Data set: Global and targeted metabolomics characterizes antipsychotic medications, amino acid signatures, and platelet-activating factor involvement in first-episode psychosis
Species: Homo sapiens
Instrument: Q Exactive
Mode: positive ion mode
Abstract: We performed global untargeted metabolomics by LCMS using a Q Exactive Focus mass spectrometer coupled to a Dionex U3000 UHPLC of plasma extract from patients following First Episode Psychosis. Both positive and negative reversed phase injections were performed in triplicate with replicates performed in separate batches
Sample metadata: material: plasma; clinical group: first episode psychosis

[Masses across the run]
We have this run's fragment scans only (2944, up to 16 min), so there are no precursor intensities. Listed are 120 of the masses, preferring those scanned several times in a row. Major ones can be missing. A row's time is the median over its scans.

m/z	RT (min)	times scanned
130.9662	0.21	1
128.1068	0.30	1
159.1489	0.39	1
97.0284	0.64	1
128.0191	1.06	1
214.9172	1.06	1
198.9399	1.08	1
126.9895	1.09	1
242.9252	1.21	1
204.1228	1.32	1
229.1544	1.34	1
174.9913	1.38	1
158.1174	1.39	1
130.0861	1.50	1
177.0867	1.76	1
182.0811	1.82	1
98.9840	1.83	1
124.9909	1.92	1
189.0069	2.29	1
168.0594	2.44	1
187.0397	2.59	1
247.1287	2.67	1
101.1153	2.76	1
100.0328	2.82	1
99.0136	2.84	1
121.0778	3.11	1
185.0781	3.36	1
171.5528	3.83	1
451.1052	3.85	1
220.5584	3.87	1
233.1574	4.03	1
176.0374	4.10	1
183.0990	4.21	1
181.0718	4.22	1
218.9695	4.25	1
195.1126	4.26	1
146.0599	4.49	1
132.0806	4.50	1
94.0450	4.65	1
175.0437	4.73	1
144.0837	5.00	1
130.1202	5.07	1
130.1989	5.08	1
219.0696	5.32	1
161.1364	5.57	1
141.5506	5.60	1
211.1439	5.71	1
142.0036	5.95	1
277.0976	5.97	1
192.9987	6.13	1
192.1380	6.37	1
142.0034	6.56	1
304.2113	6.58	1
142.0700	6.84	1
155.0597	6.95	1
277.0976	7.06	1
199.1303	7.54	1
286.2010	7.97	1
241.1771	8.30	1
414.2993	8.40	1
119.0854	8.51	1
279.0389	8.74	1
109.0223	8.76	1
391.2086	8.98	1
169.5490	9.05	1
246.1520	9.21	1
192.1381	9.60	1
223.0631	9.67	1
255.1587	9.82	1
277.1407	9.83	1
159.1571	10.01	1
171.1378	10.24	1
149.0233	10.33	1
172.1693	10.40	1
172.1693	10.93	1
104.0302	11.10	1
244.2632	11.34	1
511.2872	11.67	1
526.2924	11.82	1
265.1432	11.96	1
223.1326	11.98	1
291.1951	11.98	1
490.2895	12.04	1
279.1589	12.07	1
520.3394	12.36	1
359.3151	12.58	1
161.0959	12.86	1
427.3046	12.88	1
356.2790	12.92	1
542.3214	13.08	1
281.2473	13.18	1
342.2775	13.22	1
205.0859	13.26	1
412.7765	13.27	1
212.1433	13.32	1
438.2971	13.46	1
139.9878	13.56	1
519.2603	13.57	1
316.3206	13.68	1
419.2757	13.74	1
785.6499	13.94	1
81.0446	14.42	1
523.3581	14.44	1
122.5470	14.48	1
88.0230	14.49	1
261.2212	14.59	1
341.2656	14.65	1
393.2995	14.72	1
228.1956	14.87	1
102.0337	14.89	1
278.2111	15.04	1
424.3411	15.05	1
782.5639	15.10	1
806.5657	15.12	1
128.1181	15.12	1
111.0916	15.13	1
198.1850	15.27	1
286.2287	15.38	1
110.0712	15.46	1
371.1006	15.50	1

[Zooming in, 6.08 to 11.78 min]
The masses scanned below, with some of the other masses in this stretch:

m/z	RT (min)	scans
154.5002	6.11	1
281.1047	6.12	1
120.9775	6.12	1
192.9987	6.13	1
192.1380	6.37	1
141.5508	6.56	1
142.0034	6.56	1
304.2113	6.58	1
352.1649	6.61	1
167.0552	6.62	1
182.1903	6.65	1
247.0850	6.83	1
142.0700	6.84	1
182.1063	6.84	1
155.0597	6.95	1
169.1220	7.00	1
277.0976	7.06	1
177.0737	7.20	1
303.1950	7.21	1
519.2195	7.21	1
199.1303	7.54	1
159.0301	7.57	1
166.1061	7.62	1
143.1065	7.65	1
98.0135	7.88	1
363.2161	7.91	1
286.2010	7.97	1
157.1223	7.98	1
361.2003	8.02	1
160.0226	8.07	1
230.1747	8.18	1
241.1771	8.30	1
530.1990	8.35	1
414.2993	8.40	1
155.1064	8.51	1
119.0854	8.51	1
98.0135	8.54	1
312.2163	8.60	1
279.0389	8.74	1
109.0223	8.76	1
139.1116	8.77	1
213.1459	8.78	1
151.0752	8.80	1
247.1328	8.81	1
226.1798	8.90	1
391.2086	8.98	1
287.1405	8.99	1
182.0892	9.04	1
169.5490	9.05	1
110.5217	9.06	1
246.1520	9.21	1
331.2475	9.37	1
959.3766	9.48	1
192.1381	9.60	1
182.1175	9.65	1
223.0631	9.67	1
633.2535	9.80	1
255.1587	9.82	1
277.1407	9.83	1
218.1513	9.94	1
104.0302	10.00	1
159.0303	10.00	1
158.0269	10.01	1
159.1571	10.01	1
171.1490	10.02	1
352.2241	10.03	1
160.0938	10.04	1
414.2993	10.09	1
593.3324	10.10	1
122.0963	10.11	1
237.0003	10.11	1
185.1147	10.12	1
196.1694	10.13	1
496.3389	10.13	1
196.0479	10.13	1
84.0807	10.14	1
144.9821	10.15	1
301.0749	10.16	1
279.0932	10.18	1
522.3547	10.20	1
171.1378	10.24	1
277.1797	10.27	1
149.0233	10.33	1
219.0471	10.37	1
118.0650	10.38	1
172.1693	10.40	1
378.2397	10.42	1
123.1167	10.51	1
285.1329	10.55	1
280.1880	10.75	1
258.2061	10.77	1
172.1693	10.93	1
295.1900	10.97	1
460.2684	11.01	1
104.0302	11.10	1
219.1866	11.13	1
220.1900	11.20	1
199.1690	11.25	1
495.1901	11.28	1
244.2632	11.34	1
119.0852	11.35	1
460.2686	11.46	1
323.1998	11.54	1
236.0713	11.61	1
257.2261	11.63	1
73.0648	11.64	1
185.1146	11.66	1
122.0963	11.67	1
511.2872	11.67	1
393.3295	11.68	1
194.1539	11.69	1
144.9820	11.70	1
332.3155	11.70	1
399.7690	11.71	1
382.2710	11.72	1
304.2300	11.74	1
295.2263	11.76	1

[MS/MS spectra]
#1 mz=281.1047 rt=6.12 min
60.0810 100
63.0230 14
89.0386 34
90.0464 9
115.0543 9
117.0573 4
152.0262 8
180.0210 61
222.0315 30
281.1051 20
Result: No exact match. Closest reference: Hypaphorine, C[N+](C)(C)C(Cc1c[nH]c2ccccc12)C(=O)O ([M]+ 247.1441), shifted by +33.9610 (+Cl -H). That gives C14H18ClN2O2+. The formula is firmer than the structure.
Annotated peaks:
281.1051 precursor
222.0315 C11H9ClNO2+ (loss of C3H9N)
180.0210 C9H7ClNO+ (loss of C5H11NO)
152.0262 C8H7ClN+ (loss of C6H11NO2)
115.0543 C9H7+ (loss of C5H11ClN2O2)
89.0386 C7H5+ (loss of C7H13ClN2O2)
63.0230 C5H3+
60.0810 C3H10N+

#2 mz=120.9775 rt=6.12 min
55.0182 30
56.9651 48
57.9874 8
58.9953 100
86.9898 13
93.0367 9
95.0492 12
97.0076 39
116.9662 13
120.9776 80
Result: Precursor loses H2S to 86.9898.

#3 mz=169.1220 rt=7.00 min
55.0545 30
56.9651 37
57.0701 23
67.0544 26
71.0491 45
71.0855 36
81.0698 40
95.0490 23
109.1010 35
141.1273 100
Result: The ion is C10H17O2+. Confidence 0.99.
Annotated peaks:
141.1273 C9H17O+ (loss of CO)
109.1010 C8H13+ (loss of C2H4O2)
95.0490 C6H7O+ (loss of C4H10O)
81.0698 C6H9+ (loss of C4H8O2)
71.0855 C5H11+ (loss of C5H6O2)
71.0491 C4H7O+ (loss of C6H10O)
67.0544 C5H7+ (loss of C5H10O2)
57.0701 C4H9+ (loss of C6H8O2)
55.0545 C4H7+ (loss of C6H10O2)

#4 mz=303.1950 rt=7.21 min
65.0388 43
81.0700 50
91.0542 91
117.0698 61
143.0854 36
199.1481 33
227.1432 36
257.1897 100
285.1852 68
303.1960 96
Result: Ion C19H27O3+, likely [M+H]+ of C19H26O3; structure open. Confidence 0.82.
Annotated peaks:
303.1960 precursor
285.1852 C19H25O2+ (loss of H2O)
257.1897 C18H25O+ (loss of CH2O2)
227.1432 C16H19O+ (loss of C3H8O2)
199.1481 C15H19+ (loss of C4H8O3)
143.0854 C11H11+ (loss of C8H16O3)
117.0698 C9H9+ (loss of C10H18O3)
91.0542 C7H7+
81.0700 C6H9+
65.0388 C5H5+

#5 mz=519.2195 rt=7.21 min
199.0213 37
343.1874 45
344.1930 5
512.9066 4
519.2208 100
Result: Ion C25H36NaO10+, likely [M+Na]+ of C25H36O10; structure open. Confidence 0.92.
Annotated peaks:
519.2208 precursor
343.1874 C19H28NaO4+ (loss of C6H8O6)
199.0213 C6H8NaO6+

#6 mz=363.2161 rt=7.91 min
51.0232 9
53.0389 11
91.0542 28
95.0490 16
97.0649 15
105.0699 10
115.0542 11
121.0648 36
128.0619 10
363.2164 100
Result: The ion is C21H31O5+. Confidence 1.00. Class: Steroids and steroid derivatives.
Annotated peaks:
363.2164 precursor
128.0619 C10H8+•
121.0648 C8H9O+
115.0542 C9H7+
105.0699 C8H9+
97.0649 C6H9O+
95.0490 C6H7O+
91.0542 C7H7+
53.0389 C4H5+
51.0232 C4H3+

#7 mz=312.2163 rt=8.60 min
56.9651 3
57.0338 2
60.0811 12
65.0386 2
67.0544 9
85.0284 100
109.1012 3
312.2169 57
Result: The ion is C17H30NO4+. Confidence 1.00.
Annotated peaks:
312.2169 precursor
85.0284 C4H5O2+
67.0544 C5H7+
60.0811 C3H10N+

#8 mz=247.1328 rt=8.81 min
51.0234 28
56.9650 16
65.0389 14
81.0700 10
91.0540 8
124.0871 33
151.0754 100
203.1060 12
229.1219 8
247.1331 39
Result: The ion is C15H19O3+. Confidence 1.00.
Possible structures (probability):
Gamma-CEHC, Cc1c(O)cc2c(c1C)OC(C)(CCC(=O)O)CC2 as [M+H-H2O]+, p=20%
Cc1c(C)c2c(c(C)c1O)C1C(=O)CCC1(C)O2 as [M+H]+, p=7%
Cc1cc(O)c(C)c2c1OC(C)(CCC(=O)O)CC2 as [M+H-H2O]+, p=5%
Cc1c(O)cc2c(c1C)OC(C)(C=CC=O)CC2 as [M+H]+ (in silico), p=3%
none of these, p=65%
Annotated peaks:
247.1331 precursor
229.1219 C15H17O2+ (loss of H2O)
203.1060 C13H15O2+ (loss of C2H4O)
151.0754 C9H11O2+ (loss of C6H8O)
91.0540 C7H7+ (loss of C8H12O3)
81.0700 C6H9+ (loss of C9H10O3)
65.0389 C5H5+ (loss of C10H14O3)
51.0234 C4H3+ (loss of C11H16O3)

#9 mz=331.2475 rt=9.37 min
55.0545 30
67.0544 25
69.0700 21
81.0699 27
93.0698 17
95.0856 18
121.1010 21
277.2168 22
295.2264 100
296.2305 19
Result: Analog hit: FA 18:1;O2 | [M+H]+ | delta +15.9949 | +O. Formula C18H34O5, [M+H]+. The formula is firmer than the structure.
Annotated peaks:
295.2264 C18H31O3+ (loss of 2 H2O)
277.2168 C18H29O2+ (loss of 3 H2O)
121.1010 C9H13+
95.0856 C7H11+
93.0698 C7H9+
81.0699 C6H9+
69.0700 C5H9+
67.0544 C5H7+
55.0545 C4H7+

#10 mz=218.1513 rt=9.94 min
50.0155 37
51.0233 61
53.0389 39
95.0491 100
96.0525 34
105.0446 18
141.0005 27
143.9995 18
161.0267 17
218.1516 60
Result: The ion is C12H21NNaO+. This ion alone may not settle the call. Confidence 0.97.
Annotated peaks:
218.1516 precursor
95.0491 C6H7O+ (loss of C6H14NNa)
53.0389 C4H5+ (loss of C8H16NNaO)
51.0233 C4H3+ (loss of C8H18NNaO)
50.0155 C4H2+•

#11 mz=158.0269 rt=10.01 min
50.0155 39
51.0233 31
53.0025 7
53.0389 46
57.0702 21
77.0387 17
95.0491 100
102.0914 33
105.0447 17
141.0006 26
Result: Tentative: Benzenesulfonamide (C6H7NO2S, [M+H]+), N=S(=O)(O)c1ccccc1, or a close isomer.
Annotated peaks:
95.0491 C6H7O+ (loss of HNOS)
77.0387 C6H5+ (loss of H3NO2S)
53.0389 C4H5+ (loss of C2H3NO2S)
51.0233 C4H3+ (loss of C2H5NO2S)
50.0155 C4H2+•

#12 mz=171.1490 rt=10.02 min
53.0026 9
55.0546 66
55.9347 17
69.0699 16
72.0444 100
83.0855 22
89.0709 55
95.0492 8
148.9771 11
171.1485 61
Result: Ion C9H19N2O+, likely [M+H]+ of C9H18N2O; structure open. Confidence 0.95.
Possible structures for C9H18N2O [M+H]+ (probability):
3-Cyclohexyl-1,1-dimethylurea, CN(C)C(=O)NC1CCCCC1, p=39%
none of these, p=61%
Annotated peaks:
171.1485 precursor
89.0709 C3H9N2O+ (loss of C6H10)
83.0855 C6H11+ (loss of C3H8N2O)
72.0444 C3H6NO+ (loss of C6H13N)
69.0699 C5H9+ (loss of C4H10N2O)
55.0546 C4H7+ (loss of C5H12N2O)
53.0026 C3HO+

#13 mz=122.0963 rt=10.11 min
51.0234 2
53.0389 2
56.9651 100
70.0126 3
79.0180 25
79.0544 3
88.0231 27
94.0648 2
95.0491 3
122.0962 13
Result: Tentative composition C8H12N+. This spectrum alone may not be enough to confirm it. Some main peaks are unassigned, so the spectrum may be mixed.

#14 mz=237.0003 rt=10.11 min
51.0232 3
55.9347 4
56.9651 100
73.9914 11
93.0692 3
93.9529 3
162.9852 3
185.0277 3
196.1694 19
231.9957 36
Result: Likely calcium adduct ion: CaC8H9N2O2S+. Confidence 0.56.

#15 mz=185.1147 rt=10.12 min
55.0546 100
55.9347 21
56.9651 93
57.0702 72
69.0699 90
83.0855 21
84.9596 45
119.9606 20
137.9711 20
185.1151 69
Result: Fragments with one fitting formula: 57.0702 C4H9+.

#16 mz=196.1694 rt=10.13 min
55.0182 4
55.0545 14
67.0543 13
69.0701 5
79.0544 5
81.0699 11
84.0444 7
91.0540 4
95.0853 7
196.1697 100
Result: The ion is C12H22NO+. Confidence 1.00.
Annotated peaks:
196.1697 precursor
95.0853 C7H11+ (loss of C5H11NO)
91.0540 C7H7+
84.0444 C4H6NO+ (loss of C8H16)
81.0699 C6H9+ (loss of C6H13NO)
79.0544 C6H7+ (loss of C6H15NO)
69.0701 C5H9+ (loss of C7H13NO)
67.0543 C5H7+ (loss of C7H15NO)
55.0545 C4H7+ (loss of C8H15NO)
55.0182 C3H3O+ (loss of C9H19N)

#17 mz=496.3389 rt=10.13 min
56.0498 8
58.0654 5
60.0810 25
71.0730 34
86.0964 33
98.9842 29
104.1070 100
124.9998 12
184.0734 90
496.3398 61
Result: Level 3: LPC 16:0 | C24H50NO7P | [M+H]+.
Annotated peaks:
496.3398 precursor
184.0734 C5H15NO4P+
124.9998 C2H6O4P+
104.1070 C5H14NO+
98.9842 H4O4P+
86.0964 C5H12N+
60.0810 C3H10N+
58.0654 C3H8N+
56.0498 C3H6N+

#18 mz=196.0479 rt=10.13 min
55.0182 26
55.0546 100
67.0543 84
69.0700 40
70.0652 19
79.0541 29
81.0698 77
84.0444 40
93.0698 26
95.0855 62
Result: Fragments with one fitting formula: 84.0444 C4H6NO+, 55.0182 C3H3O+. Possible markers: 84.0444 (glutamate or glutamine fragment).

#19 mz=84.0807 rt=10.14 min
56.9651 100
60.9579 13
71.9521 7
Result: Likely inorganic or metal-containing ion. Confidence 0.80.

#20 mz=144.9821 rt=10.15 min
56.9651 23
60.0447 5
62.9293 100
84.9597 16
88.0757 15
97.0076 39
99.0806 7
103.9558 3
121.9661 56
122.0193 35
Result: Likely inorganic or metal-containing ion. A better scan would help confirm this. Confidence 0.78.

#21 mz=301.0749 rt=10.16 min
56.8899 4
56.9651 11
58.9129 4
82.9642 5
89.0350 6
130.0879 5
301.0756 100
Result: The ion is C18H15NaOP+. This ion alone may not settle the call.

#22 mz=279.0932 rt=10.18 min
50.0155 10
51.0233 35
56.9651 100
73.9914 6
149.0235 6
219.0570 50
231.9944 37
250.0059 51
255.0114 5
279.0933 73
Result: The ion is C18H16OP+. Some main peaks are unassigned, so the spectrum may be mixed.

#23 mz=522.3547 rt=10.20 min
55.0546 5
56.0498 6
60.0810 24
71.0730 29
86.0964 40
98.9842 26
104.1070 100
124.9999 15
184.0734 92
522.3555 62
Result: [M+H]+ of LPC 18:1, C26H52NO7P (rule-based lipid annotation).
Annotated peaks:
522.3555 precursor
184.0734 C5H15NO4P+
124.9999 C2H6O4P+
104.1070 C5H14NO+
98.9842 H4O4P+
86.0964 C5H12N+
60.0810 C3H10N+
56.0498 C3H6N+
55.0546 C4H7+

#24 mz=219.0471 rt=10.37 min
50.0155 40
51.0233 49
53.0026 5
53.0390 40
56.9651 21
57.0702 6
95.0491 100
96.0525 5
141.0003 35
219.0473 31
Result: C12H10O2S, seen as [M+H]+; assigned to Diphenylsulfone, O=S(=O)(c1ccccc1)c1ccccc1. Confidence 0.93.
Possible structures for C12H10O2S [M+H]+ (probability):
Diphenylsulfone, O=S(=O)(c1ccccc1)c1ccccc1, p=93%
none of these, p=7%
Annotated peaks:
219.0473 precursor
141.0003 C6H5O2S+ (piece *S(=O)(=O)c1ccccc1)
95.0491 C6H7O+ (loss of C6H4OS)
53.0390 C4H5+ (loss of C8H6O2S)
53.0026 C3HO+ (loss of C9H10OS)
51.0233 C4H3+ (loss of C8H8O2S)
50.0155 C4H2+•

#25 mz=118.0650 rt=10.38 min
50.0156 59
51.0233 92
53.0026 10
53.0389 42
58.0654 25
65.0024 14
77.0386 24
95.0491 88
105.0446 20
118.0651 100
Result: The ion is C8H8N+. Confidence 0.99.
Annotated peaks:
118.0651 precursor
77.0386 C6H5+ (loss of C2H3N)
53.0389 C4H5+ (loss of C4H3N)
51.0233 C4H3+ (loss of C4H5N)
50.0156 C4H2+•

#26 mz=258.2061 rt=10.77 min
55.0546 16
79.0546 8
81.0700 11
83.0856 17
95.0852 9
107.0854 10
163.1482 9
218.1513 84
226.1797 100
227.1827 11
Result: The ion is C14H28NO3+. Confidence 1.00.
Annotated peaks:
226.1797 C13H24NO2+ (loss of CH4O)
163.1482 C12H19+
107.0854 C8H11+
95.0852 C7H11+ (loss of C7H17NO3)
83.0856 C6H11+ (loss of C8H17NO3)
81.0700 C6H9+ (loss of C8H19NO3)
79.0546 C6H7+
55.0546 C4H7+

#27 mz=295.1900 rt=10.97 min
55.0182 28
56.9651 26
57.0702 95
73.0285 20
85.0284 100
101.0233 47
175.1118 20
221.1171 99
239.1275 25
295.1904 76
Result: The ion is C17H27O4+. Confidence 1.00.
Annotated peaks:
295.1904 precursor
239.1275 C13H19O4+ (loss of C4H8)
221.1171 C13H17O3+ (loss of C4H10O)
175.1118 C12H15O+ (loss of C5H12O3)
101.0233 C4H5O3+ (loss of C13H22O)
85.0284 C4H5O2+
73.0285 C3H5O2+
57.0702 C4H9+
55.0182 C3H3O+

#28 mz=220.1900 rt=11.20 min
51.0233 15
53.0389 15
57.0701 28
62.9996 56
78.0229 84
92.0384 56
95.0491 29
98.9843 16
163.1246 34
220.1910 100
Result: [M+H]+ of C12H27OP; best candidate, uncertain: Tributylphosphine oxide, CCCCP(=O)(CCCC)CCCC. What was isolated is the M+1 isotope of that ion. Confidence 0.51.

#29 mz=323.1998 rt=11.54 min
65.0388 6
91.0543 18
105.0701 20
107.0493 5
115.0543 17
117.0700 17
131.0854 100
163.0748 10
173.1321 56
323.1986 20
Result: The ion is C22H27O2+. Confidence 0.99.
Annotated peaks:
323.1986 precursor
173.1321 C13H17+ (loss of C9H10O2)
163.0748 C10H11O2+ (loss of C12H16)
131.0854 C10H11+ (loss of C12H16O2)
117.0700 C9H9+
115.0543 C9H7+
107.0493 C7H7O+
105.0701 C8H9+
91.0543 C7H7+
65.0388 C5H5+

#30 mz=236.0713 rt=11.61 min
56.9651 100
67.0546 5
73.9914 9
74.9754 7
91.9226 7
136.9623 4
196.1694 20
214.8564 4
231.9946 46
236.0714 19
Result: Likely calcium adduct ion: CaC12H15NNa+. Confidence 0.55.

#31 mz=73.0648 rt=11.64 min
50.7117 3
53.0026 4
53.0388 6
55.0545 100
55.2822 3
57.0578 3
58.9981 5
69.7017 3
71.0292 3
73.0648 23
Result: Ion C4H9O+, likely [M+H]+ of C4H8O; structure open. Confidence 0.94.
Possible structures for C4H8O [M+H]+ (probability):
Tetrahydrofuran, C1CCOC1, p=34%
Butanone, CCC(C)=O, p=8%
2-methylpropanal, CC(C)C=O, p=6%
Cyclobutanol, OC1CCC1, p=3%
none of these, p=49%
Annotated peaks:
73.0648 precursor
55.0545 C4H7+ (loss of H2O)

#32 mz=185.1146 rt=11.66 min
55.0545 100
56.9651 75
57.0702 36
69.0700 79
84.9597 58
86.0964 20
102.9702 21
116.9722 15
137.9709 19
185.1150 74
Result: Fragments with one fitting formula: 57.0702 C4H9+.

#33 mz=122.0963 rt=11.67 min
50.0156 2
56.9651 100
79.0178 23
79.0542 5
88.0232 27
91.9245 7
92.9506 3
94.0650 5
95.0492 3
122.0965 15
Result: Tentative composition C8H12N+. A better scan would help confirm this. Some main peaks are unassigned, so the spectrum may be mixed.

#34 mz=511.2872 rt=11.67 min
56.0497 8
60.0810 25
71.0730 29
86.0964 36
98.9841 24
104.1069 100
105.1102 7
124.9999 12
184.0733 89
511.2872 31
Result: Fragments with one fitting formula: 104.1069 C5H14NO+, 86.0964 C5H12N+, 60.0810 C3H10N+, 56.0497 C3H6N+. Possible markers: 104.1069 (choline).

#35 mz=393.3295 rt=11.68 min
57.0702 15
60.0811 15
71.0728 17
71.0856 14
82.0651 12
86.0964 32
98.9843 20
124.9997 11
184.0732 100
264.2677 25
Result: Fragments with one fitting formula: 86.0964 C5H12N+, 82.0651 C5H8N+, 71.0856 C5H11+, 60.0811 C3H10N+, 57.0702 C4H9+.

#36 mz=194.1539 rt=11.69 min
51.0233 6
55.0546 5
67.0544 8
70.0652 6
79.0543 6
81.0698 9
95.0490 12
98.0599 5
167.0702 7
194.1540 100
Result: Tentative composition C12H20NO+. Confidence 0.71.
Possible structures for C12H19NO [M+H]+ (probability):
1-azatricyclo[7.3.1.05,13]tridecan-2-one, O=C1CCC2CCCC3CCCN1C32, p=21%
none of these, p=79%
Annotated peaks:
194.1540 precursor
98.0599 C5H8NO+ (loss of C7H12)
95.0490 C6H7O+ (loss of C6H13N)
81.0698 C6H9+ (loss of C6H11NO)
79.0543 C6H7+ (loss of C6H13NO)
70.0652 C4H8N+ (loss of C8H12O)
67.0544 C5H7+ (loss of C7H13NO)
55.0546 C4H7+ (loss of C8H13NO)
51.0233 C4H3+ (loss of C8H17NO)

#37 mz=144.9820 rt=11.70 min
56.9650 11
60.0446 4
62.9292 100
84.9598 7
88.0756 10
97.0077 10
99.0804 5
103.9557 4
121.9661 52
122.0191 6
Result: Likely inorganic or metal-containing ion. A better scan would help confirm this. Confidence 0.78.

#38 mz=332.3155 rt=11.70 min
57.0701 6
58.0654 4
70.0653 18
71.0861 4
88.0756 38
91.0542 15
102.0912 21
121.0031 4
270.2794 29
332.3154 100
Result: Ion C19H42NO3+, likely [M+H]+ of C19H41NO3; structure open. Confidence 0.89.
Possible structures for C19H41NO3 [M+H]+ (probability):
CCCCCCCCCCCCCN(CCO)CCOCCO (in silico), p=20%
none of these, p=80%
Annotated peaks:
332.3154 precursor
270.2794 C17H36NO+ (loss of C2H6O2)
102.0912 C5H12NO+
91.0542 C7H7+
88.0756 C4H10NO+
71.0861 C5H11+
70.0653 C4H8N+
58.0654 C3H8N+
57.0701 C4H9+

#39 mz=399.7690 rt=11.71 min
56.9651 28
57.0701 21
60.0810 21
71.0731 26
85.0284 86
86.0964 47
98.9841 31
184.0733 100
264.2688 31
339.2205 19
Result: Fragments with one fitting formula: 86.0964 C5H12N+, 85.0284 C4H5O2+, 60.0810 C3H10N+, 57.0701 C4H9+. Possible markers: 85.0284 (the acylcarnitine marker).

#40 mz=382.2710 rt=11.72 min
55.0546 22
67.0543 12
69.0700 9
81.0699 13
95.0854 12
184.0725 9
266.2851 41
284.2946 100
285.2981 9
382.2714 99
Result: Likely the lipid SPBP 18:0;O2 (C18H40NO5P, [M+H]+). Confidence 0.89.
Annotated peaks:
382.2714 precursor
284.2946 C18H38NO+ (loss of H3PO4)
184.0725 C5H15NO4P+ (loss of C13H26O)
95.0854 C7H11+
81.0699 C6H9+
69.0700 C5H9+
67.0543 C5H7+
55.0546 C4H7+

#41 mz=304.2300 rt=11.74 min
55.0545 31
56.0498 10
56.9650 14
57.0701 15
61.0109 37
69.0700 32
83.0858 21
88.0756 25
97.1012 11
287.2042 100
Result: Tentative composition C16H34NO2S+. Confidence 0.59.
Annotated peaks:
287.2042 C16H31O2S+ (loss of NH3)
97.1012 C7H13+
88.0756 C4H10NO+
83.0858 C6H11+
69.0700 C5H9+
61.0109 C2H5S+
57.0701 C4H9+
56.0498 C3H6N+
55.0545 C4H7+

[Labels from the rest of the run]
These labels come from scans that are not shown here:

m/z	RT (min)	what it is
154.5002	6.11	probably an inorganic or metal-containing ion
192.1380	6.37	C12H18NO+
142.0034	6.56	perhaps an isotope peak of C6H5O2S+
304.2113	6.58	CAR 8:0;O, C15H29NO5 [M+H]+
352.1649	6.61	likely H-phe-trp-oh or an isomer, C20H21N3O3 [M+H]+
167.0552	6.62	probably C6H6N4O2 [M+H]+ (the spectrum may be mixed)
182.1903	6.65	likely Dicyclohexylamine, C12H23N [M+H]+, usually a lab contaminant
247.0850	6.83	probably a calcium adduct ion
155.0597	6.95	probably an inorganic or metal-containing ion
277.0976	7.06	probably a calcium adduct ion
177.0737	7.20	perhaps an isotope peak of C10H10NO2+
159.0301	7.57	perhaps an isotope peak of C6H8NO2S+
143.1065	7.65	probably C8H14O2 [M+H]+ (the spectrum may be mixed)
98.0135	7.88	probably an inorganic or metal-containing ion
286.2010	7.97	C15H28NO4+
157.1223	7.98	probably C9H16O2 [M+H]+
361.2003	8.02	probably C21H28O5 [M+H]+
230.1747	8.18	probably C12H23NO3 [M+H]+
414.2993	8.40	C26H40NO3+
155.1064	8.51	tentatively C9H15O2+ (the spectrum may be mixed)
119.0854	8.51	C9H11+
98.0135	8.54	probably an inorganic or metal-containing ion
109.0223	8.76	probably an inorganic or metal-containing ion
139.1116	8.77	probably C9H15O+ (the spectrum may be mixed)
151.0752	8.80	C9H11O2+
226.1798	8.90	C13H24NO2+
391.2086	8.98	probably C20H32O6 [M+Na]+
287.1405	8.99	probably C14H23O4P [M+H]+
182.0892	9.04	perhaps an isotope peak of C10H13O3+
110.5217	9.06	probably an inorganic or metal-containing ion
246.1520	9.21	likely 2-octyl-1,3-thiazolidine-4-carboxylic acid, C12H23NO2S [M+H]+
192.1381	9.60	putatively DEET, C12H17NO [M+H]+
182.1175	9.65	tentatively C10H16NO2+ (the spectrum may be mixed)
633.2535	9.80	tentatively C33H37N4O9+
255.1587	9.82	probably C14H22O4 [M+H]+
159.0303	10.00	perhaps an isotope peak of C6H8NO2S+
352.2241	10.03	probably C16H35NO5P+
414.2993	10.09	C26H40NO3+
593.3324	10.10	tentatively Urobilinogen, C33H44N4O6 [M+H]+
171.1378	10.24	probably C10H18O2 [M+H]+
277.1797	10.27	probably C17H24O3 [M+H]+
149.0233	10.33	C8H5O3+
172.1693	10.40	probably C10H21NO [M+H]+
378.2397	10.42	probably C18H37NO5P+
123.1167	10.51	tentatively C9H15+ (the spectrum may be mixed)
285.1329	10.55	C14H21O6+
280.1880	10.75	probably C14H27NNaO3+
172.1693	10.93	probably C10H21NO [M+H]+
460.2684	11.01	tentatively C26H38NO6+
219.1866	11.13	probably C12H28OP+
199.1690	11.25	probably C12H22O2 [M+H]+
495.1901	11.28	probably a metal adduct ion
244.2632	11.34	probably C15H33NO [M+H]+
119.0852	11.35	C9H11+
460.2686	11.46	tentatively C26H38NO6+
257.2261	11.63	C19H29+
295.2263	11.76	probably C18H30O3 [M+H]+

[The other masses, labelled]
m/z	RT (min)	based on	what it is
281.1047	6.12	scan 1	C14H18ClN2O2+
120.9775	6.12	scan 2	unlabelled
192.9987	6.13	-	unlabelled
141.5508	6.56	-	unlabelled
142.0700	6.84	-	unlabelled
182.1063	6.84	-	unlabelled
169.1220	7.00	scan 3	C10H17O2+
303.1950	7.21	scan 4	probably C19H26O3 [M+H]+
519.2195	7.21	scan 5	probably C25H36O10 [M+Na]+
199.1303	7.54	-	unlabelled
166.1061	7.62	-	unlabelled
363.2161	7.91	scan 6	C21H31O5+
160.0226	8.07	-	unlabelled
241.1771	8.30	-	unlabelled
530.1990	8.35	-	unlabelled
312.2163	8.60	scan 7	C17H30NO4+
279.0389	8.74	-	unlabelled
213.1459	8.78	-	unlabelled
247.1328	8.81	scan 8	C15H19O3+
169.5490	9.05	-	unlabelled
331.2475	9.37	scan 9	probably C18H34O5 [M+H]+
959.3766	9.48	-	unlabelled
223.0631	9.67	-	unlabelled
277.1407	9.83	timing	probably [M+Na]+ of the molecule that gives 255.1587 (C14H22O4)
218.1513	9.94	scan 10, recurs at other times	probably C12H21NNaO+ (perhaps background, or a peak's tail)
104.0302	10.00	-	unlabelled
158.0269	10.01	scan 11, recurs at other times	tentatively Benzenesulfonamide or an isomer, C6H7NO2S [M+H]+ (perhaps background, or a peak's tail)
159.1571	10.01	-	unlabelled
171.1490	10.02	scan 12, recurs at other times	probably C9H18N2O [M+H]+ (perhaps background, or a peak's tail)
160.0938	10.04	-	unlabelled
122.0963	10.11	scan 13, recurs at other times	tentatively C8H12N+ (the spectrum may be mixed) (perhaps background, or a peak's tail)
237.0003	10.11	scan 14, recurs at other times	probably a calcium adduct ion (perhaps background, or a peak's tail)
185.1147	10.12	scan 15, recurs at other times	unlabelled (perhaps background, or a peak's tail)
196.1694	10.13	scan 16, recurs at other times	C12H22NO+ (perhaps background, or a peak's tail)
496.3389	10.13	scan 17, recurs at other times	LPC 16:0, C24H50NO7P [M+H]+ (perhaps background, or a peak's tail)
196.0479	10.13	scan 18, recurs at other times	unlabelled (perhaps background, or a peak's tail)
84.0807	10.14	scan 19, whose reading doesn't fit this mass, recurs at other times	unlabelled (perhaps background, or a peak's tail)
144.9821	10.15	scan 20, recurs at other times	probably an inorganic or metal-containing ion (perhaps background, or a peak's tail)
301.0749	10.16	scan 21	probably C18H15NaOP+
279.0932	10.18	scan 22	probably C18H16OP+ (the spectrum may be mixed)
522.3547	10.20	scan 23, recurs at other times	LPC 18:1, C26H52NO7P [M+H]+ (perhaps background, or a peak's tail)
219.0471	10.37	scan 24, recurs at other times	Diphenylsulfone, C12H10O2S [M+H]+, usually a lab contaminant (perhaps background, or a peak's tail)
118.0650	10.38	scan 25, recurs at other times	C8H8N+ (perhaps background, or a peak's tail)
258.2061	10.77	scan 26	C14H28NO3+
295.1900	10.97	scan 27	C17H27O4+
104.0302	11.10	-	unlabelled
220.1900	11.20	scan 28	perhaps an isotope peak of C12H28OP+
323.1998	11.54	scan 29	C22H27O2+
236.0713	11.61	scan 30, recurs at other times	probably a calcium adduct ion (perhaps background, or a peak's tail)
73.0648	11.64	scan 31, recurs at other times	probably C4H8O [M+H]+ (perhaps background, or a peak's tail)
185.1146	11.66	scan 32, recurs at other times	unlabelled (perhaps background, or a peak's tail)
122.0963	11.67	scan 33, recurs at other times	tentatively C8H12N+ (the spectrum may be mixed) (perhaps background, or a peak's tail)
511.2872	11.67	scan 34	unlabelled
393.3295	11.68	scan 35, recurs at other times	unlabelled (perhaps background, or a peak's tail)
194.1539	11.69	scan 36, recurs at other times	tentatively C12H20NO+ (perhaps background, or a peak's tail)
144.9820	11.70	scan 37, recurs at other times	probably an inorganic or metal-containing ion (perhaps background, or a peak's tail)
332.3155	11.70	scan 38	probably C19H41NO3 [M+H]+
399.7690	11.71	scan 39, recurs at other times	unlabelled (perhaps background, or a peak's tail)
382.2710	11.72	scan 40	likely SPBP 18:0;O2, C18H40NO5P [M+H]+
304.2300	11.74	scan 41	tentatively C16H34NO2S+

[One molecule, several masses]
- At 9.82 min, 2 masses probably come from one molecule, C14H22O4: 255.1587 [M+H]+ and 277.1407 [M+Na]+.